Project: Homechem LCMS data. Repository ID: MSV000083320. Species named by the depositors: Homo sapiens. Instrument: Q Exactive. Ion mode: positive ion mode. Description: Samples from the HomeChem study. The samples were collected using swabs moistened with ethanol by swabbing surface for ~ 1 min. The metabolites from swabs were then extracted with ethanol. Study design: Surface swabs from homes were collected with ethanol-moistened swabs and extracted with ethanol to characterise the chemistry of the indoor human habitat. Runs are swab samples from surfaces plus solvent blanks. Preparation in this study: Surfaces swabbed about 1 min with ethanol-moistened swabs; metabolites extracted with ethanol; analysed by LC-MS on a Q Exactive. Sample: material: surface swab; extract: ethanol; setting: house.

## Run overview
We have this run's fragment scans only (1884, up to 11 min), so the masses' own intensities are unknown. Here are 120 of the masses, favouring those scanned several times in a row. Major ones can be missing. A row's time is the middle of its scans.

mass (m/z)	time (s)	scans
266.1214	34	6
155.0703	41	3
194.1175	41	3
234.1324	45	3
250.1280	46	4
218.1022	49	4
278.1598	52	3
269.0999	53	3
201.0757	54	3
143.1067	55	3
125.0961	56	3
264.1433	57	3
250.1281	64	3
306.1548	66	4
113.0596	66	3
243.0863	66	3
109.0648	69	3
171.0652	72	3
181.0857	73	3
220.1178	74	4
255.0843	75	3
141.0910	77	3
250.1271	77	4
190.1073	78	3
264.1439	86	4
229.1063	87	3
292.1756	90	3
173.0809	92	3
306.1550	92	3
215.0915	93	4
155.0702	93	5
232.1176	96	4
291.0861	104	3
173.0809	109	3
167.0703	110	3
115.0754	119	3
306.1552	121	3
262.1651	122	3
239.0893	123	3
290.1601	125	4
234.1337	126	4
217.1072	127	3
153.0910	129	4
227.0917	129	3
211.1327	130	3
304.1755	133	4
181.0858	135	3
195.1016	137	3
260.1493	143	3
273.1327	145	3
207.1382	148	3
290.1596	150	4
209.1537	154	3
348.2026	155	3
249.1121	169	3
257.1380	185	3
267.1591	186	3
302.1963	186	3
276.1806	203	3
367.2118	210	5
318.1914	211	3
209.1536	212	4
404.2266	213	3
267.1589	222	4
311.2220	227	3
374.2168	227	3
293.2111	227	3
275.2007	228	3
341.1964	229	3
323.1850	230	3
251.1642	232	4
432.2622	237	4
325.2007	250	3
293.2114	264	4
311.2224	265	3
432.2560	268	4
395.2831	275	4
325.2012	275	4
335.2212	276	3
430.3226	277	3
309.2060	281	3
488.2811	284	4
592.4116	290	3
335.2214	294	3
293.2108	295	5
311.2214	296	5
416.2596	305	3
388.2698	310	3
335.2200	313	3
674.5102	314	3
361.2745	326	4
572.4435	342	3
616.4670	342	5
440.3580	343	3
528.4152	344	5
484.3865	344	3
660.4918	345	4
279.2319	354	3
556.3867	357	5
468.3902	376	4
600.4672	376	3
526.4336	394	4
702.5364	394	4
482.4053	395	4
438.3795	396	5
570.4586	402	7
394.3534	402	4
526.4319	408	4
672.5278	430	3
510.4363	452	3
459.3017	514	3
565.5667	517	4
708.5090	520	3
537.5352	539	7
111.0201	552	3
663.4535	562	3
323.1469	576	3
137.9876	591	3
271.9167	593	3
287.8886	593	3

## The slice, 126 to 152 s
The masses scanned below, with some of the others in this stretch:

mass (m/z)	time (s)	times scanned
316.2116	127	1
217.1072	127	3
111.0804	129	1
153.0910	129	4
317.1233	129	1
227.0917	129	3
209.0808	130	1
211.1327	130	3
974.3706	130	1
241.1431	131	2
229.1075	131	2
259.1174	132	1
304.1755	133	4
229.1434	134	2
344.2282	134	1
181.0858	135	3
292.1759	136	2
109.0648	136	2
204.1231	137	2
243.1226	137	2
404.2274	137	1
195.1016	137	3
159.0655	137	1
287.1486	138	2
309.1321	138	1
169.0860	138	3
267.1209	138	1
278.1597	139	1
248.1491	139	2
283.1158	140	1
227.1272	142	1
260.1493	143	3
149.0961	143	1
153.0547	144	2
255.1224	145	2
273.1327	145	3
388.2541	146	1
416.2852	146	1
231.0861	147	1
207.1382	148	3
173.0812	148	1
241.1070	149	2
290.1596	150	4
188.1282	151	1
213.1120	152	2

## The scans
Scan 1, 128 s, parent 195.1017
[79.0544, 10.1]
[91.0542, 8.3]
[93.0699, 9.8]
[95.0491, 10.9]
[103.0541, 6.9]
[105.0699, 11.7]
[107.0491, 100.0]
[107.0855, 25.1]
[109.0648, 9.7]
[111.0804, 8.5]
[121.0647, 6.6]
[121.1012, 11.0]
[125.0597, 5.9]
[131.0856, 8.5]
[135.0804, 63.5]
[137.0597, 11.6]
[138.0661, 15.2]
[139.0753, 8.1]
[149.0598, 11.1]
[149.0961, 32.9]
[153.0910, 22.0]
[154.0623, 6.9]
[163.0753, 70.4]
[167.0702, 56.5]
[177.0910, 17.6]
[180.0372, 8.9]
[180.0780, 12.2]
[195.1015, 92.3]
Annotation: Composition C11H15O3+; not identified further.
Fragment ions:
- 195.1015 C11H15O3+ precursor
- 180.0780 C10H12O3+•
- 177.0910 C11H13O2+ (loss of H2O)
- 167.0702 C9H11O3+ (loss of C2H4)
- 163.0753 C10H11O2+ (loss of CH4O)
- 153.0910 C9H13O2+ (loss of C2H2O)
- 149.0961 C10H13O+ (loss of CH2O2)
- 149.0598 C9H9O2+ (loss of C2H6O)
- 139.0753 C8H11O2+ (loss of C3H4O)
- 137.0597 C8H9O2+ (loss of C3H6O)
- 135.0804 C9H11O+ (loss of C2H4O2)
- 131.0856 C10H11+ (loss of CH2O2 + H2O)
- 125.0597 C7H9O2+ (loss of C4H6O)
- 121.0647 C8H9O+ (loss of C3H6O2)
- 111.0804 C7H11O+ (loss of C4H4O2)
- 109.0648 C7H9O+ (loss of C4H6O2)
- 107.0855 C8H11+ (loss of C3H4O3)
- 107.0491 C7H7O+ (loss of C4H8O2)
- 105.0699 C8H9+ (loss of C3H6O3)
- 103.0541 C8H7+ (loss of C3H8O3)
- 95.0491 C6H7O+ (loss of C5H8O2)
- 93.0699 C7H9+ (loss of C4H6O3)
- 91.0542 C7H7+ (loss of C4H8O3)
- 79.0544 C6H7+ (loss of C5H8O3)

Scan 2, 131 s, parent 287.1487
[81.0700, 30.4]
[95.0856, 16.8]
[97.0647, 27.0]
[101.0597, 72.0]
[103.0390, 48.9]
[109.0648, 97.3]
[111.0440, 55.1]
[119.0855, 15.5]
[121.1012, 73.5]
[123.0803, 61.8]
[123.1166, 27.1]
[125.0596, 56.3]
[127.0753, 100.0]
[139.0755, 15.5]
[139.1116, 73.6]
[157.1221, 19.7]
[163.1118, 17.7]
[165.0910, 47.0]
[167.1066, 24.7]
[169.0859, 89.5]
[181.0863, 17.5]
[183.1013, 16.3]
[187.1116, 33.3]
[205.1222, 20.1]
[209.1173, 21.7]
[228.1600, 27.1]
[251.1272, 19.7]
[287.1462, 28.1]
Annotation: Likely formula C14H22O6 ([M+H]+, ion C14H23O6+).
Fragment ions:
- 287.1462 C14H23O6+ precursor
- 251.1272 C14H19O4+ (loss of 2 H2O)
- 209.1173 C12H17O3+ (loss of C2H6O3)
- 205.1222 C13H17O2+
- 187.1116 C13H15O+
- 183.1013 C10H15O3+ (loss of C4H8O3)
- 181.0863 C10H13O3+ (loss of C4H10O3)
- 169.0859 C9H13O3+ (loss of C5H10O3)
- 167.1066 C10H15O2+ (loss of C4H8O4)
- 165.0910 C10H13O2+ (loss of C4H10O4)
- 163.1118 C11H15O+ (loss of C3H8O5)
- 157.1221 C9H17O2+ (loss of C5H6O4)
- 139.1116 C9H15O+ (loss of C5H8O5)
- 139.0755 C8H11O2+ (loss of C6H12O4)
- 127.0753 C7H11O2+ (loss of C7H12O4)
- 125.0596 C7H9O2+ (loss of C7H14O4)
- 123.1166 C9H15+ (loss of C5H8O6)
- 119.0855 C9H11+ (loss of C5H12O6)
- 111.0440 C6H7O2+ (loss of C8H16O4)
- 109.0648 C7H9O+ (loss of C7H14O5)
- 103.0390 C4H7O3+ (loss of C10H16O3)
- 101.0597 C5H9O2+ (loss of C9H14O4)
- 97.0647 C6H9O+ (loss of C8H14O5)
- 95.0856 C7H11+ (loss of C7H12O6)
- 81.0700 C6H9+

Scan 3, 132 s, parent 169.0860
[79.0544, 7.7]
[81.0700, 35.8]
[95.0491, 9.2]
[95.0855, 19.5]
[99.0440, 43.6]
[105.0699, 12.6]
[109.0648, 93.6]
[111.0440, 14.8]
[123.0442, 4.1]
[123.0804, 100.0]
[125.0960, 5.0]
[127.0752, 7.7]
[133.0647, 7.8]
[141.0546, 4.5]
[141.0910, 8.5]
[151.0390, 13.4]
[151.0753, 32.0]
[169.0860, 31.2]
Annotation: Composition C9H13O3+; not identified further.
Fragment ions:
- 169.0860 C9H13O3+ precursor
- 151.0753 C9H11O2+ (loss of H2O)
- 141.0910 C8H13O2+ (loss of CO)
- 141.0546 C7H9O3+ (loss of C2H4)
- 133.0647 C9H9O+ (loss of 2 H2O)
- 127.0752 C7H11O2+ (loss of C2H2O)
- 125.0960 C8H13O+ (loss of CO2)
- 123.0442 C7H7O2+ (loss of C2H6O)
- 111.0440 C6H7O2+ (loss of C3H6O)
- 109.0648 C7H9O+ (loss of C2H4O2)
- 105.0699 C8H9+ (loss of CH2O2 + H2O)
- 99.0440 C5H7O2+ (loss of C4H6O)
- 95.0855 C7H11+ (loss of C2H2O3)
- 95.0491 C6H7O+ (loss of C3H6O2)
- 81.0700 C6H9+ (loss of C3H4O3)
- 79.0544 C6H7+ (loss of C3H6O3)

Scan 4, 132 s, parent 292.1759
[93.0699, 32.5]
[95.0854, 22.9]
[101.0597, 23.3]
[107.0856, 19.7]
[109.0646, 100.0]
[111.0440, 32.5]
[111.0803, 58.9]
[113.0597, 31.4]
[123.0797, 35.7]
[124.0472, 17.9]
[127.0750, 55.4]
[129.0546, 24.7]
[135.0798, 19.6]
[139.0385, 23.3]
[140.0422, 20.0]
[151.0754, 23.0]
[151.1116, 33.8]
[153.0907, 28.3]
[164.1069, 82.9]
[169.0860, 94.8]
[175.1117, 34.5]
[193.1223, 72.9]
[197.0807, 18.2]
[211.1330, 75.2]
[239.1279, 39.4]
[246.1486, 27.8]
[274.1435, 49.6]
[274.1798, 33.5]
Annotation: Ion formula probably C13H26NO6+. Another ion of the same compound would help confirm this.
Fragment ions:
- 239.1279 C13H19O4+ (loss of 2 H2O + NH3)
- 211.1330 C12H19O3+
- 197.0807 C10H13O4+
- 193.1223 C12H17O2+
- 175.1117 C12H15O+
- 164.1069 C10H14NO+
- 153.0907 C9H13O2+
- 151.1116 C10H15O+
- 151.0754 C9H11O2+
- 139.0385 C7H7O3+
- 135.0798 C9H11O+
- 129.0546 C6H9O3+ (loss of C7H17NO3)
- 127.0750 C7H11O2+ (loss of C6H15NO4)
- 113.0597 C6H9O2+ (loss of C7H17NO4)
- 111.0803 C7H11O+ (loss of C6H15NO5)
- 111.0440 C6H7O2+
- 109.0646 C7H9O+
- 107.0856 C8H11+
- 101.0597 C5H9O2+ (loss of C8H17NO4)
- 95.0854 C7H11+ (loss of C6H15NO6)
- 93.0699 C7H9+

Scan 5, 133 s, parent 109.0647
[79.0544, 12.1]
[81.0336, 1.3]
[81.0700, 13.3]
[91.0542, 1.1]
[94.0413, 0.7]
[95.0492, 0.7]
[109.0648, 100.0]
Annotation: Composition C7H9O+; not identified further.
Fragment ions:
- 109.0648 C7H9O+ precursor
- 95.0492 C6H7O+ (loss of CH2)
- 91.0542 C7H7+ (loss of H2O)
- 81.0700 C6H9+ (loss of CO)
- 81.0336 C5H5O+ (loss of C2H4)
- 79.0544 C6H7+ (loss of CH2O)

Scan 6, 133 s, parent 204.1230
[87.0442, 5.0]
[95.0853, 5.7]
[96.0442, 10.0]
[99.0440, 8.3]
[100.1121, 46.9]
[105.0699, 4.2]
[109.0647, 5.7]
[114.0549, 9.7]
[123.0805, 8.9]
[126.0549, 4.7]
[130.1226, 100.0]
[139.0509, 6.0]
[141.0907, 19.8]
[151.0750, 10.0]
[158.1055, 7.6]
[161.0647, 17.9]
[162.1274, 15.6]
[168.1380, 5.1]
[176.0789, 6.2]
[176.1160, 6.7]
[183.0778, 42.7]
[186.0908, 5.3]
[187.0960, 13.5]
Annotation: Composition C9H18NO4+; not identified further.
Fragment ions:
- 187.0960 C9H15O4+ (loss of NH3)
- 151.0750 C9H11O2+ (loss of 2 H2O + NH3)
- 141.0907 C8H13O2+ (loss of CH5NO2)
- 130.1226 C7H16NO+ (loss of C2H2O3)
- 126.0549 C6H8NO2+
- 114.0549 C5H8NO2+ (loss of C4H10O2)
- 109.0647 C7H9O+
- 105.0699 C8H9+
- 100.1121 C6H14N+ (loss of C3H4O4)
- 99.0440 C5H7O2+ (loss of C4H11NO2)
- 96.0442 C5H6NO+
- 95.0853 C7H11+ (loss of C2H7NO4)
- 87.0442 C4H7O2+ (loss of C5H11NO2)

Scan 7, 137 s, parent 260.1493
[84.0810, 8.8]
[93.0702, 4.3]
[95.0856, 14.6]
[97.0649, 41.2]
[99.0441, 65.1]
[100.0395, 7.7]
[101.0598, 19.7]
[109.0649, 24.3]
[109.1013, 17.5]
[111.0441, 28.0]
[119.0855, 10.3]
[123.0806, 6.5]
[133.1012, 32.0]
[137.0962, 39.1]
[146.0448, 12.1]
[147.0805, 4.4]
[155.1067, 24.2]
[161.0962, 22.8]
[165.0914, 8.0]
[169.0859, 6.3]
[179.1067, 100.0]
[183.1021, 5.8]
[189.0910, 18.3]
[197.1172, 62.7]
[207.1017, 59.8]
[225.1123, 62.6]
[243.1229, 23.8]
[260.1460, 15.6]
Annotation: Composition C12H22NO5+; not identified further.
Fragment ions:
- 243.1229 C12H19O5+ (loss of NH3)
- 225.1123 C12H17O4+ (loss of H2O + NH3)
- 207.1017 C12H15O3+ (loss of 2 H2O + NH3)
- 197.1172 C11H17O3+ (loss of CH5NO2)
- 189.0910 C12H13O2+
- 183.1021 C10H15O3+ (loss of C2H7NO2)
- 179.1067 C11H15O2+
- 169.0859 C9H13O3+ (loss of C3H9NO2)
- 165.0914 C10H13O2+
- 161.0962 C11H13O+
- 155.1067 C9H15O2+ (loss of C3H7NO3)
- 147.0805 C10H11O+
- 137.0962 C9H13O+ (loss of C3H9NO4)
- 133.1012 C10H13+
- 119.0855 C9H11+
- 111.0441 C6H7O2+ (loss of C6H15NO3)
- 109.1013 C8H13+ (loss of C4H9NO5)
- 109.0649 C7H9O+ (loss of C5H13NO4)
- 101.0598 C5H9O2+ (loss of C7H13NO3)
- 99.0441 C5H7O2+ (loss of C7H15NO3)
- 97.0649 C6H9O+ (loss of C6H13NO4)
- 95.0856 C7H11+ (loss of C5H11NO5)
- 93.0702 C7H9+ (loss of C5H13NO5)

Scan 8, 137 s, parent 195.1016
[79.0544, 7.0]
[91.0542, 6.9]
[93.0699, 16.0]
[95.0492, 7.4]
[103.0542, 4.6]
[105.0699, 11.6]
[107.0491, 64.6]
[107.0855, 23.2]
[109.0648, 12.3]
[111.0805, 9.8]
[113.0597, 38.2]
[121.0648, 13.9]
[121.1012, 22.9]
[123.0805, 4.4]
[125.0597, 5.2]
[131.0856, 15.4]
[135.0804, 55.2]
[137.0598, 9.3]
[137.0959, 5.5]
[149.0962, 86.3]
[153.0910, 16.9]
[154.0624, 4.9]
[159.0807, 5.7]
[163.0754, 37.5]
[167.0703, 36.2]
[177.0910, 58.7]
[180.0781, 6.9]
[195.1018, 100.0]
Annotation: Composition C11H15O3+; not identified further. This scan alone may not settle the call.
Fragment ions:
- 195.1018 C11H15O3+ precursor
- 177.0910 C11H13O2+ (loss of H2O)
- 167.0703 C9H11O3+ (loss of C2H4)
- 163.0754 C10H11O2+ (loss of CH4O)
- 159.0807 C11H11O+ (loss of 2 H2O)
- 153.0910 C9H13O2+ (loss of C2H2O)
- 149.0962 C10H13O+ (loss of CH2O2)
- 137.0959 C9H13O+ (loss of C2H2O2)
- 137.0598 C8H9O2+ (loss of C3H6O)
- 135.0804 C9H11O+ (loss of C2H4O2)
- 131.0856 C10H11+ (loss of CH2O2 + H2O)
- 125.0597 C7H9O2+ (loss of C4H6O)
- 121.0648 C8H9O+ (loss of C3H6O2)
- 113.0597 C6H9O2+ (loss of C5H6O)
- 111.0805 C7H11O+ (loss of C4H4O2)
- 109.0648 C7H9O+ (loss of C4H6O2)
- 107.0855 C8H11+ (loss of C3H4O3)
- 107.0491 C7H7O+ (loss of C4H8O2)
- 105.0699 C8H9+ (loss of C3H6O3)
- 103.0542 C8H7+ (loss of C3H8O3)
- 95.0492 C6H7O+ (loss of C5H8O2)
- 93.0699 C7H9+ (loss of C4H6O3)
- 91.0542 C7H7+ (loss of C4H8O3)
- 79.0544 C6H7+ (loss of C5H8O3)

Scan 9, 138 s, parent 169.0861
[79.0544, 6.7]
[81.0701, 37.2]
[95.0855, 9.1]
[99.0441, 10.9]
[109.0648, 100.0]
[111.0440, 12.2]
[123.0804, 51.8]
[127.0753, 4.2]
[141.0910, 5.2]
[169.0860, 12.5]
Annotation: Composition C9H13O3+; not identified further.
Fragment ions:
- 169.0860 C9H13O3+ precursor
- 141.0910 C8H13O2+ (loss of CO)
- 127.0753 C7H11O2+ (loss of C2H2O)
- 111.0440 C6H7O2+ (loss of C3H6O)
- 109.0648 C7H9O+ (loss of C2H4O2)
- 99.0441 C5H7O2+ (loss of C4H6O)
- 95.0855 C7H11+ (loss of C2H2O3)
- 81.0701 C6H9+ (loss of C3H4O3)
- 79.0544 C6H7+ (loss of C3H6O3)

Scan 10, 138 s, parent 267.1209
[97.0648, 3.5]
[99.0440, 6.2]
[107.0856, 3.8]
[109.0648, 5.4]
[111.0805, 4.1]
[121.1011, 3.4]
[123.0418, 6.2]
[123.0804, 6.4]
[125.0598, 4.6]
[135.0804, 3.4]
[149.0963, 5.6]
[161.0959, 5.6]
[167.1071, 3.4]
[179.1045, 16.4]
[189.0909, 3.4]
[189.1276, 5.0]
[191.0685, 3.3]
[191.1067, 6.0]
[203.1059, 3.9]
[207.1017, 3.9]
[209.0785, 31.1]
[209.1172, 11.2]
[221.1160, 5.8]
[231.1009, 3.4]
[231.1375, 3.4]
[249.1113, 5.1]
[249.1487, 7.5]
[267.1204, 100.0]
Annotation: Likely formula C12H20O5 ([M+Na]+, ion C12H20NaO5+). This scan alone may not settle the call.
Fragment ions:
- 267.1204 C12H20NaO5+ precursor
- 209.1172 C12H17O3+
- 209.0785 C9H14NaO4+ (loss of C3H6O)
- 207.1017 C12H15O3+
- 191.1067 C12H15O2+
- 191.0685 C9H12NaO3+ (loss of C3H8O2)
- 189.0909 C12H13O2+
- 179.1045 C9H16NaO2+ (loss of C3H4O3)
- 167.1071 C10H15O2+ (loss of C2H5NaO3)
- 161.0959 C11H13O+
- 149.0963 C10H13O+
- 135.0804 C9H11O+
- 125.0598 C7H9O2+ (loss of C5H11NaO3)
- 123.0418 C5H8NaO2+ (loss of C7H12O3)
- 111.0805 C7H11O+ (loss of C5H9NaO4)
- 109.0648 C7H9O+ (loss of C5H11NaO4)
- 107.0856 C8H11+ (loss of C4H9NaO5)
- 99.0440 C5H7O2+ (loss of C7H13NaO3)
- 97.0648 C6H9O+ (loss of C6H11NaO4)

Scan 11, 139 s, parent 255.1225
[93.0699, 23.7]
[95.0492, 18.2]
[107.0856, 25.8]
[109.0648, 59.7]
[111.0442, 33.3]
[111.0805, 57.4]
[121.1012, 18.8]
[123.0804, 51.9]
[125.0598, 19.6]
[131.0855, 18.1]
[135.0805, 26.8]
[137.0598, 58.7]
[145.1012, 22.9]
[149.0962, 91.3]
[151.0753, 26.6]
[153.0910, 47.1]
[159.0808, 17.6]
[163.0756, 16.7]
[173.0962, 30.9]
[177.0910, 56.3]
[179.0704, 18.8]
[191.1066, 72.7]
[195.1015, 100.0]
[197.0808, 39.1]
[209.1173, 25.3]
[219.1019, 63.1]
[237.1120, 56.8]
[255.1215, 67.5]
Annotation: Likely formula C13H18O5 ([M+H]+, ion C13H19O5+).
Fragment ions:
- 255.1215 C13H19O5+ precursor
- 237.1120 C13H17O4+ (loss of H2O)
- 219.1019 C13H15O3+ (loss of 2 H2O)
- 209.1173 C12H17O3+ (loss of CH2O2)
- 197.0808 C10H13O4+ (loss of C3H6O)
- 195.1015 C11H15O3+ (loss of C2H4O2)
- 191.1066 C12H15O2+ (loss of CH2O2 + H2O)
- 179.0704 C10H11O3+ (loss of C3H8O2)
- 177.0910 C11H13O2+ (loss of C2H6O3)
- 173.0962 C12H13O+
- 163.0756 C10H11O2+ (loss of C3H8O3)
- 159.0808 C11H11O+
- 153.0910 C9H13O2+ (loss of C4H6O3)
- 151.0753 C9H11O2+ (loss of C4H8O3)
- 149.0962 C10H13O+ (loss of C3H6O4)
- 145.1012 C11H13+ (loss of C2H6O5)
- 137.0598 C8H9O2+ (loss of C5H10O3)
- 135.0805 C9H11O+ (loss of C4H8O4)
- 131.0855 C10H11+ (loss of C3H8O5)
- 125.0598 C7H9O2+ (loss of C6H10O3)
- 111.0805 C7H11O+ (loss of C6H8O4)
- 111.0442 C6H7O2+ (loss of C7H12O3)
- 109.0648 C7H9O+ (loss of C6H10O4)
- 107.0856 C8H11+ (loss of C5H8O5)
- 95.0492 C6H7O+ (loss of C7H12O4)
- 93.0699 C7H9+ (loss of C6H10O5)

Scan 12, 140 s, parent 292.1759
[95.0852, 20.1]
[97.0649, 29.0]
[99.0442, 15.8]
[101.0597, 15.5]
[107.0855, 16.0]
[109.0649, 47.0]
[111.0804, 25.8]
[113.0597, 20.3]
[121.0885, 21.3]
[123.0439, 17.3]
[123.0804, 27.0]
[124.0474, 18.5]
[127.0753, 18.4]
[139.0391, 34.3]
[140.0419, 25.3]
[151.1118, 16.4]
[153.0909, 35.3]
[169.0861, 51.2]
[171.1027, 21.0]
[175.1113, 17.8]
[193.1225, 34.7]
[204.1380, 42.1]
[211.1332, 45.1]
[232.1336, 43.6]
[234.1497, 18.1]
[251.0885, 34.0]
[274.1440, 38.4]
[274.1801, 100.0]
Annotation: Likely formula C13H25NO6 ([M+H]+, ion C13H26NO6+). This scan alone may not settle the call.
Fragment ions:
- 211.1332 C12H19O3+
- 193.1225 C12H17O2+
- 175.1113 C12H15O+
- 153.0909 C9H13O2+
- 151.1118 C10H15O+
- 139.0391 C7H7O3+
- 127.0753 C7H11O2+ (loss of C6H15NO4)
- 123.0439 C7H7O2+
- 113.0597 C6H9O2+ (loss of C7H17NO4)
- 111.0804 C7H11O+ (loss of C6H15NO5)
- 109.0649 C7H9O+
- 107.0855 C8H11+
- 101.0597 C5H9O2+ (loss of C8H17NO4)
- 99.0442 C5H7O2+ (loss of C8H19NO4)
- 97.0649 C6H9O+ (loss of C7H17NO5)
- 95.0852 C7H11+ (loss of C6H15NO6)
Ranked candidates for C13H25NO6 [M+H]+:
- O=C(O)CCCCCCCC(=O)NC(CO)(CO)CO (in silico) (0.16)
- not listed (0.84)

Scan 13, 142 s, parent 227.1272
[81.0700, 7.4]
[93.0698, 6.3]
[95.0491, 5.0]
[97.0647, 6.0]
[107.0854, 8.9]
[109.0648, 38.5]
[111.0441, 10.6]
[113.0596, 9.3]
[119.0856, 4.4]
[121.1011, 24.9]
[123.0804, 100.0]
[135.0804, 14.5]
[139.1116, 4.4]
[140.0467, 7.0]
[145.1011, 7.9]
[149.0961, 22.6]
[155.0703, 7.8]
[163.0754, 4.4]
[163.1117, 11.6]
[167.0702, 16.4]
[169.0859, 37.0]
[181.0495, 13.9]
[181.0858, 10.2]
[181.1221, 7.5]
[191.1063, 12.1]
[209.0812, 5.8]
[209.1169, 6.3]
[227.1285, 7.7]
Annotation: Likely formula C12H18O4 ([M+H]+, ion C12H19O4+).
Fragment ions:
- 227.1285 C12H19O4+ precursor
- 209.1169 C12H17O3+ (loss of H2O)
- 191.1063 C12H15O2+ (loss of 2 H2O)
- 181.1221 C11H17O2+ (loss of CH2O2)
- 181.0858 C10H13O3+ (loss of C2H6O)
- 169.0859 C9H13O3+ (loss of C3H6O)
- 167.0702 C9H11O3+ (loss of C3H8O)
- 163.1117 C11H15O+ (loss of CH2O2 + H2O)
- 163.0754 C10H11O2+
- 155.0703 C8H11O3+ (loss of C4H8O)
- 149.0961 C10H13O+ (loss of C2H6O3)
- 145.1011 C11H13+
- 139.1116 C9H15O+ (loss of C3H4O3)
- 135.0804 C9H11O+ (loss of C3H8O3)
- 119.0856 C9H11+ (loss of C3H8O4)
- 113.0596 C6H9O2+ (loss of C6H10O2)
- 111.0441 C6H7O2+ (loss of C6H12O2)
- 109.0648 C7H9O+ (loss of C5H10O3)
- 107.0854 C8H11+ (loss of C4H8O4)
- 97.0647 C6H9O+ (loss of C6H10O3)
- 95.0491 C6H7O+ (loss of C6H12O3)
- 93.0698 C7H9+ (loss of C5H10O4)
- 81.0700 C6H9+ (loss of C6H10O4)

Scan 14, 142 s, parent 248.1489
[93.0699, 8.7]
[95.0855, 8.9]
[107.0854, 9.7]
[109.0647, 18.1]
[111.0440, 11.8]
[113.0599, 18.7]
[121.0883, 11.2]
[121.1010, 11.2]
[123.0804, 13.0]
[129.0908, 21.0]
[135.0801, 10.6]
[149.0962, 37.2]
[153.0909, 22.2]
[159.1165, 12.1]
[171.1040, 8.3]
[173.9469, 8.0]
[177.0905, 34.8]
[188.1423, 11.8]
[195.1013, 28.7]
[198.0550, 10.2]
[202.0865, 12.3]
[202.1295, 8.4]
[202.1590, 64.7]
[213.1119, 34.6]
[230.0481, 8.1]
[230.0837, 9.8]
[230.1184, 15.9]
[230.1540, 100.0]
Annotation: Ion formula probably C11H22NO5+. This scan alone may not settle the call.
Fragment ions:
- 213.1119 C11H17O4+ (loss of H2O + NH3)
- 195.1013 C11H15O3+ (loss of 2 H2O + NH3)
- 177.0905 C11H13O2+
- 153.0909 C9H13O2+
- 149.0962 C10H13O+
- 135.0801 C9H11O+
- 129.0908 C7H13O2+ (loss of C4H9NO3)
- 113.0599 C6H9O2+ (loss of C5H13NO3)
- 111.0440 C6H7O2+
- 109.0647 C7H9O+
- 107.0854 C8H11+
- 95.0855 C7H11+ (loss of C4H11NO5)
- 93.0699 C7H9+

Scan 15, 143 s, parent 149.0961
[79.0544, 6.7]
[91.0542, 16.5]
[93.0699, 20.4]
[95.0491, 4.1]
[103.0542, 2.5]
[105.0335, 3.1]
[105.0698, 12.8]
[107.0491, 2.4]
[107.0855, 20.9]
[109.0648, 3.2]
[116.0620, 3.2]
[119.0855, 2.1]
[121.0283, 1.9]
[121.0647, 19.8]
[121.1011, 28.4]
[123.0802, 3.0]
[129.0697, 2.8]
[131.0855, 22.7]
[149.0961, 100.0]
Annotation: Composition C10H13O+; not identified further.
Fragment ions:
- 149.0961 C10H13O+ precursor
- 131.0855 C10H11+ (loss of H2O)
- 121.0647 C8H9O+ (loss of C2H4)
- 119.0855 C9H11+ (loss of CH2O)
- 116.0620 C9H8+•
- 109.0648 C7H9O+ (loss of C3H4)
- 107.0855 C8H11+ (loss of C2H2O)
- 107.0491 C7H7O+ (loss of C3H6)
- 105.0698 C8H9+ (loss of C2H4O)
- 105.0335 C7H5O+ (loss of C3H8)
- 103.0542 C8H7+ (loss of C2H6O)
- 95.0491 C6H7O+ (loss of C4H6)
- 93.0699 C7H9+ (loss of C3H4O)
- 91.0542 C7H7+ (loss of C3H6O)
- 79.0544 C6H7+ (loss of C4H6O)

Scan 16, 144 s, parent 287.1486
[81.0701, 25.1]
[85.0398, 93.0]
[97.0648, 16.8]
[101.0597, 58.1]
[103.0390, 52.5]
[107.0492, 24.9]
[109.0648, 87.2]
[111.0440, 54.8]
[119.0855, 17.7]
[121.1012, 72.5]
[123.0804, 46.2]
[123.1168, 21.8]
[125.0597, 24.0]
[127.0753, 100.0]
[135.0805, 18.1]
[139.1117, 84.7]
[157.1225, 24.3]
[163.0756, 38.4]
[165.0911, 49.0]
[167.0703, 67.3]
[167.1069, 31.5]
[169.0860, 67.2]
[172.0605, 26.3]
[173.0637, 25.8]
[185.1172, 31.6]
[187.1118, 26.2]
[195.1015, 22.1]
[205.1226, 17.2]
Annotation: Likely formula C14H22O6 ([M+H]+, ion C14H23O6+).
Fragment ions:
- 205.1226 C13H17O2+
- 195.1015 C11H15O3+ (loss of C3H8O3)
- 187.1118 C13H15O+
- 185.1172 C10H17O3+ (loss of C4H6O3)
- 169.0860 C9H13O3+ (loss of C5H10O3)
- 167.1069 C10H15O2+ (loss of C4H8O4)
- 167.0703 C9H11O3+ (loss of C5H12O3)
- 165.0911 C10H13O2+ (loss of C4H10O4)
- 157.1225 C9H17O2+ (loss of C5H6O4)
- 139.1117 C9H15O+ (loss of C5H8O5)
- 135.0805 C9H11O+ (loss of C5H12O5)
- 127.0753 C7H11O2+ (loss of C7H12O4)
- 125.0597 C7H9O2+ (loss of C7H14O4)
- 123.1168 C9H15+ (loss of C5H8O6)
- 119.0855 C9H11+ (loss of C5H12O6)
- 111.0440 C6H7O2+ (loss of C8H16O4)
- 109.0648 C7H9O+ (loss of C7H14O5)
- 107.0492 C7H7O+ (loss of C7H16O5)
- 103.0390 C4H7O3+ (loss of C10H16O3)
- 101.0597 C5H9O2+ (loss of C9H14O4)
- 97.0648 C6H9O+ (loss of C8H14O5)
- 81.0701 C6H9+

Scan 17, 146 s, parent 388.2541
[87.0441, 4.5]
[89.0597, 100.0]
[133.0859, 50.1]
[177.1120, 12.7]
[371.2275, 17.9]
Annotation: C16H34O9, seen as [M+NH4]+; assigned to Octaethylene glycol, OCCOCCOCCOCCOCCOCCOCCOCCO. Likely class: Organooxygen compounds.
Fragment ions:
- 371.2275 C16H35O9+ (loss of NH3)
- 177.1120 C8H17O4+
- 133.0859 C6H13O3+
- 89.0597 C4H9O2+
- 87.0441 C4H7O2+
Ranked candidates for C16H34O9 [M+NH4]+:
- Octaethylene glycol, OCCOCCOCCOCCOCCOCCOCCOCCO (0.91)
- not listed (0.09)

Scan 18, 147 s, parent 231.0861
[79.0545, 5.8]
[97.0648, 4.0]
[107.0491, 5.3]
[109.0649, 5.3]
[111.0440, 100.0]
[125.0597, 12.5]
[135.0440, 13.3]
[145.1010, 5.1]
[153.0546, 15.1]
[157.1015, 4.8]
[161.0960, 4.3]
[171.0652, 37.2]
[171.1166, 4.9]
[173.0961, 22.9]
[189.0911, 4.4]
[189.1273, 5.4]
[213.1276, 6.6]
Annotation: Ion formula probably C10H15O6+.
Fragment ions:
- 171.0652 C8H11O4+ (loss of C2H4O2)
- 153.0546 C8H9O3+ (loss of C2H6O3)
- 135.0440 C8H7O2+
- 125.0597 C7H9O2+ (loss of C3H6O4)
- 111.0440 C6H7O2+ (loss of C4H8O4)
- 109.0649 C7H9O+ (loss of C3H6O5)
- 107.0491 C7H7O+ (loss of C3H8O5)
- 97.0648 C6H9O+ (loss of C4H6O5)
- 79.0545 C6H7+ (loss of C4H8O6)
Ranked candidates for C10H14O6 [M+H]+:
- Protulactone A, CC(=O)OC(C)C1OC2CC(=O)OC2C1O (0.20)
- Protulactone B, CC(=O)OC1C(C)OC2CC(=O)OC1C2O (0.11)
- CC(=O)OC1COC2C(OC(C)=O)COC12 (0.07)
- CC(=O)OC1C(C)OC2CC(=O)OC2C1O (0.03)
- not listed (0.59)

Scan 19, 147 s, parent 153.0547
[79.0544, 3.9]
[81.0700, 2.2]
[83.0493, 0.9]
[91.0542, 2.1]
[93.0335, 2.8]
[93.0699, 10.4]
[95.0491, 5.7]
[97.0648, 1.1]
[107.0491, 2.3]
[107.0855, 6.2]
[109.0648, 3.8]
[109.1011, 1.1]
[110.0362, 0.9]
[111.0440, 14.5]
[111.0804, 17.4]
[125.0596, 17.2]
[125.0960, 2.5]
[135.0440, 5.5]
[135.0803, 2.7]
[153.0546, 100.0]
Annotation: Composition C8H9O3+; not identified further.
Fragment ions:
- 153.0546 C8H9O3+ precursor
- 135.0440 C8H7O2+ (loss of H2O)
- 125.0596 C7H9O2+ (loss of CO)
- 111.0440 C6H7O2+ (loss of C2H2O)
- 109.0648 C7H9O+ (loss of CO2)
- 107.0491 C7H7O+ (loss of CH2O2)
- 97.0648 C6H9O+ (loss of C2O2)
- 95.0491 C6H7O+ (loss of C2H2O2)
- 93.0335 C6H5O+ (loss of C2H4O2)
- 91.0542 C7H7+ (loss of CH2O3)
- 83.0493 C5H7O+ (loss of C3H2O2)
- 81.0700 C6H9+ (loss of C2O3)
- 79.0544 C6H7+ (loss of C2H2O3)

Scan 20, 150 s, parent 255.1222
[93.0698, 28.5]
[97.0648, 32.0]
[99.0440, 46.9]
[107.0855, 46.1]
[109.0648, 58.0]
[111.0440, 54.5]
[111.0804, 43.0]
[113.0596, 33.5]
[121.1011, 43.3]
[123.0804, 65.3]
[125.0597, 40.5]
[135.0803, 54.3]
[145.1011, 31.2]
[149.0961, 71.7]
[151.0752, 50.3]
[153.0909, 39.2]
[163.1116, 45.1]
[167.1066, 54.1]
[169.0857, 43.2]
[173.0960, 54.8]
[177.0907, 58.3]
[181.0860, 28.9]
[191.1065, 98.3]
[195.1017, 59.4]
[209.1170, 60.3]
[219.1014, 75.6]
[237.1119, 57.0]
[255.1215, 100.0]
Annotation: Likely formula C13H18O5 ([M+H]+, ion C13H19O5+).
Fragment ions:
- 255.1215 C13H19O5+ precursor
- 237.1119 C13H17O4+ (loss of H2O)
- 219.1014 C13H15O3+ (loss of 2 H2O)
- 209.1170 C12H17O3+ (loss of CH2O2)
- 195.1017 C11H15O3+ (loss of C2H4O2)
- 191.1065 C12H15O2+ (loss of CH2O2 + H2O)
- 181.0860 C10H13O3+ (loss of C3H6O2)
- 177.0907 C11H13O2+ (loss of C2H6O3)
- 173.0960 C12H13O+
- 169.0857 C9H13O3+ (loss of C4H6O2)
- 167.1066 C10H15O2+ (loss of C3H4O3)
- 163.1116 C11H15O+ (loss of C2H4O4)
- 153.0909 C9H13O2+ (loss of C4H6O3)
- 151.0752 C9H11O2+ (loss of C4H8O3)
- 149.0961 C10H13O+ (loss of C3H6O4)
- 145.1011 C11H13+ (loss of C2H6O5)
- 135.0803 C9H11O+ (loss of C4H8O4)
- 125.0597 C7H9O2+ (loss of C6H10O3)
- 113.0596 C6H9O2+ (loss of C7H10O3)
- 111.0804 C7H11O+ (loss of C6H8O4)
- 111.0440 C6H7O2+ (loss of C7H12O3)
- 109.0648 C7H9O+ (loss of C6H10O4)
- 107.0855 C8H11+ (loss of C5H8O5)
- 99.0440 C5H7O2+ (loss of C8H12O3)
- 97.0648 C6H9O+ (loss of C7H10O4)
- 93.0698 C7H9+ (loss of C6H10O5)
Ranked candidates for C13H18O5 [M+H]+:
- CC12CCC3CCCC4CC(=O)OC(O1)C34OO2 (0.17)
- CC(=O)C(CC(=O)O)C1=C(O)CC(C)(C)CC1=O (0.03)
- not listed (0.80)

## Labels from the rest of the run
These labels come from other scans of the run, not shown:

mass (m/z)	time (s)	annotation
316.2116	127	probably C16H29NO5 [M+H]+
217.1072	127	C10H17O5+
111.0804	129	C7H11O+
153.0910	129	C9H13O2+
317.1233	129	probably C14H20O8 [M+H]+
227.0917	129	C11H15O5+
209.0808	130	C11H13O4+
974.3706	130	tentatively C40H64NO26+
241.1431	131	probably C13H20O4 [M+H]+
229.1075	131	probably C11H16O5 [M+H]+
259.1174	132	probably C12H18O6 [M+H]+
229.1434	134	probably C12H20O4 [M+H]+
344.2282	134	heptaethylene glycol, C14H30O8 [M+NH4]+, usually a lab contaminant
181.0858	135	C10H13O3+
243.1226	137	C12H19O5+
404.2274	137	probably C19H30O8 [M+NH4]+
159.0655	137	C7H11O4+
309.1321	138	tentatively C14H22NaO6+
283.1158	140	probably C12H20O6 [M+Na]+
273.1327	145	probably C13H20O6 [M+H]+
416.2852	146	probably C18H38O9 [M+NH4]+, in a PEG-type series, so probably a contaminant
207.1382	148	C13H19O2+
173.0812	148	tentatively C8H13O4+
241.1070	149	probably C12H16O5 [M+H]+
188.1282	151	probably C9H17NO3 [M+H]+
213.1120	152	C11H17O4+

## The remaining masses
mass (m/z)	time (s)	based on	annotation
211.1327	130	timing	probably [M+H-H2O]+ of the molecule that gives 229.1434 (C12H20O4)
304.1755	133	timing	probably [M+NH4]+ of the molecule that gives 287.1486 (C14H22O6)
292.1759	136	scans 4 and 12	probably C13H25NO6 [M+H]+
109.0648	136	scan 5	C7H9O+
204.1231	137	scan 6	C9H18NO4+
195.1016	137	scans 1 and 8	C11H15O3+
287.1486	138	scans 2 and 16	probably C14H22O6 [M+H]+
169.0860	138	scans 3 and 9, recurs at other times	C9H13O3+ (perhaps background, or a peak's tail)
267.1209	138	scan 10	probably C12H20O5 [M+Na]+
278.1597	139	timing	probably [M+NH4]+ of the molecule that gives 283.1158 (C12H20O6)
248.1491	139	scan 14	tentatively C11H22NO5+
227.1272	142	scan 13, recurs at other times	probably C12H18O4 [M+H]+ (perhaps background, or a peak's tail)
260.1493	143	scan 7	C12H22NO5+
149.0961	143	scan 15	C10H13O+
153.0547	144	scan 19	C8H9O3+
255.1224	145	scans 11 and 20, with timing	probably [M+H-H2O]+ of the molecule that gives 273.1327 (C13H20O6)
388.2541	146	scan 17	Octaethylene glycol, C16H34O9 [M+NH4]+, usually a lab contaminant
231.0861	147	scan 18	tentatively C10H15O6+
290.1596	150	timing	probably [M+NH4]+ of the molecule that gives 273.1327 (C13H20O6)

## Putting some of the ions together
- At 134 s, 2 masses probably come from one molecule, C12H20O4: 229.1434 [M+H]+ and 211.1327 [M+H-H2O]+.
- At 138 s, 2 masses probably come from one molecule, C14H22O6: 287.1486 [M+H]+ and 304.1755 [M+NH4]+.
- At 140 s, 2 masses probably come from one molecule, C12H20O6: 283.1158 [M+Na]+ and 278.1597 [M+NH4]+.
- At 145 s, 3 masses probably come from one molecule, C13H20O6: 273.1327 [M+H]+, 290.1596 [M+NH4]+ and 255.1224 [M+H-H2O]+.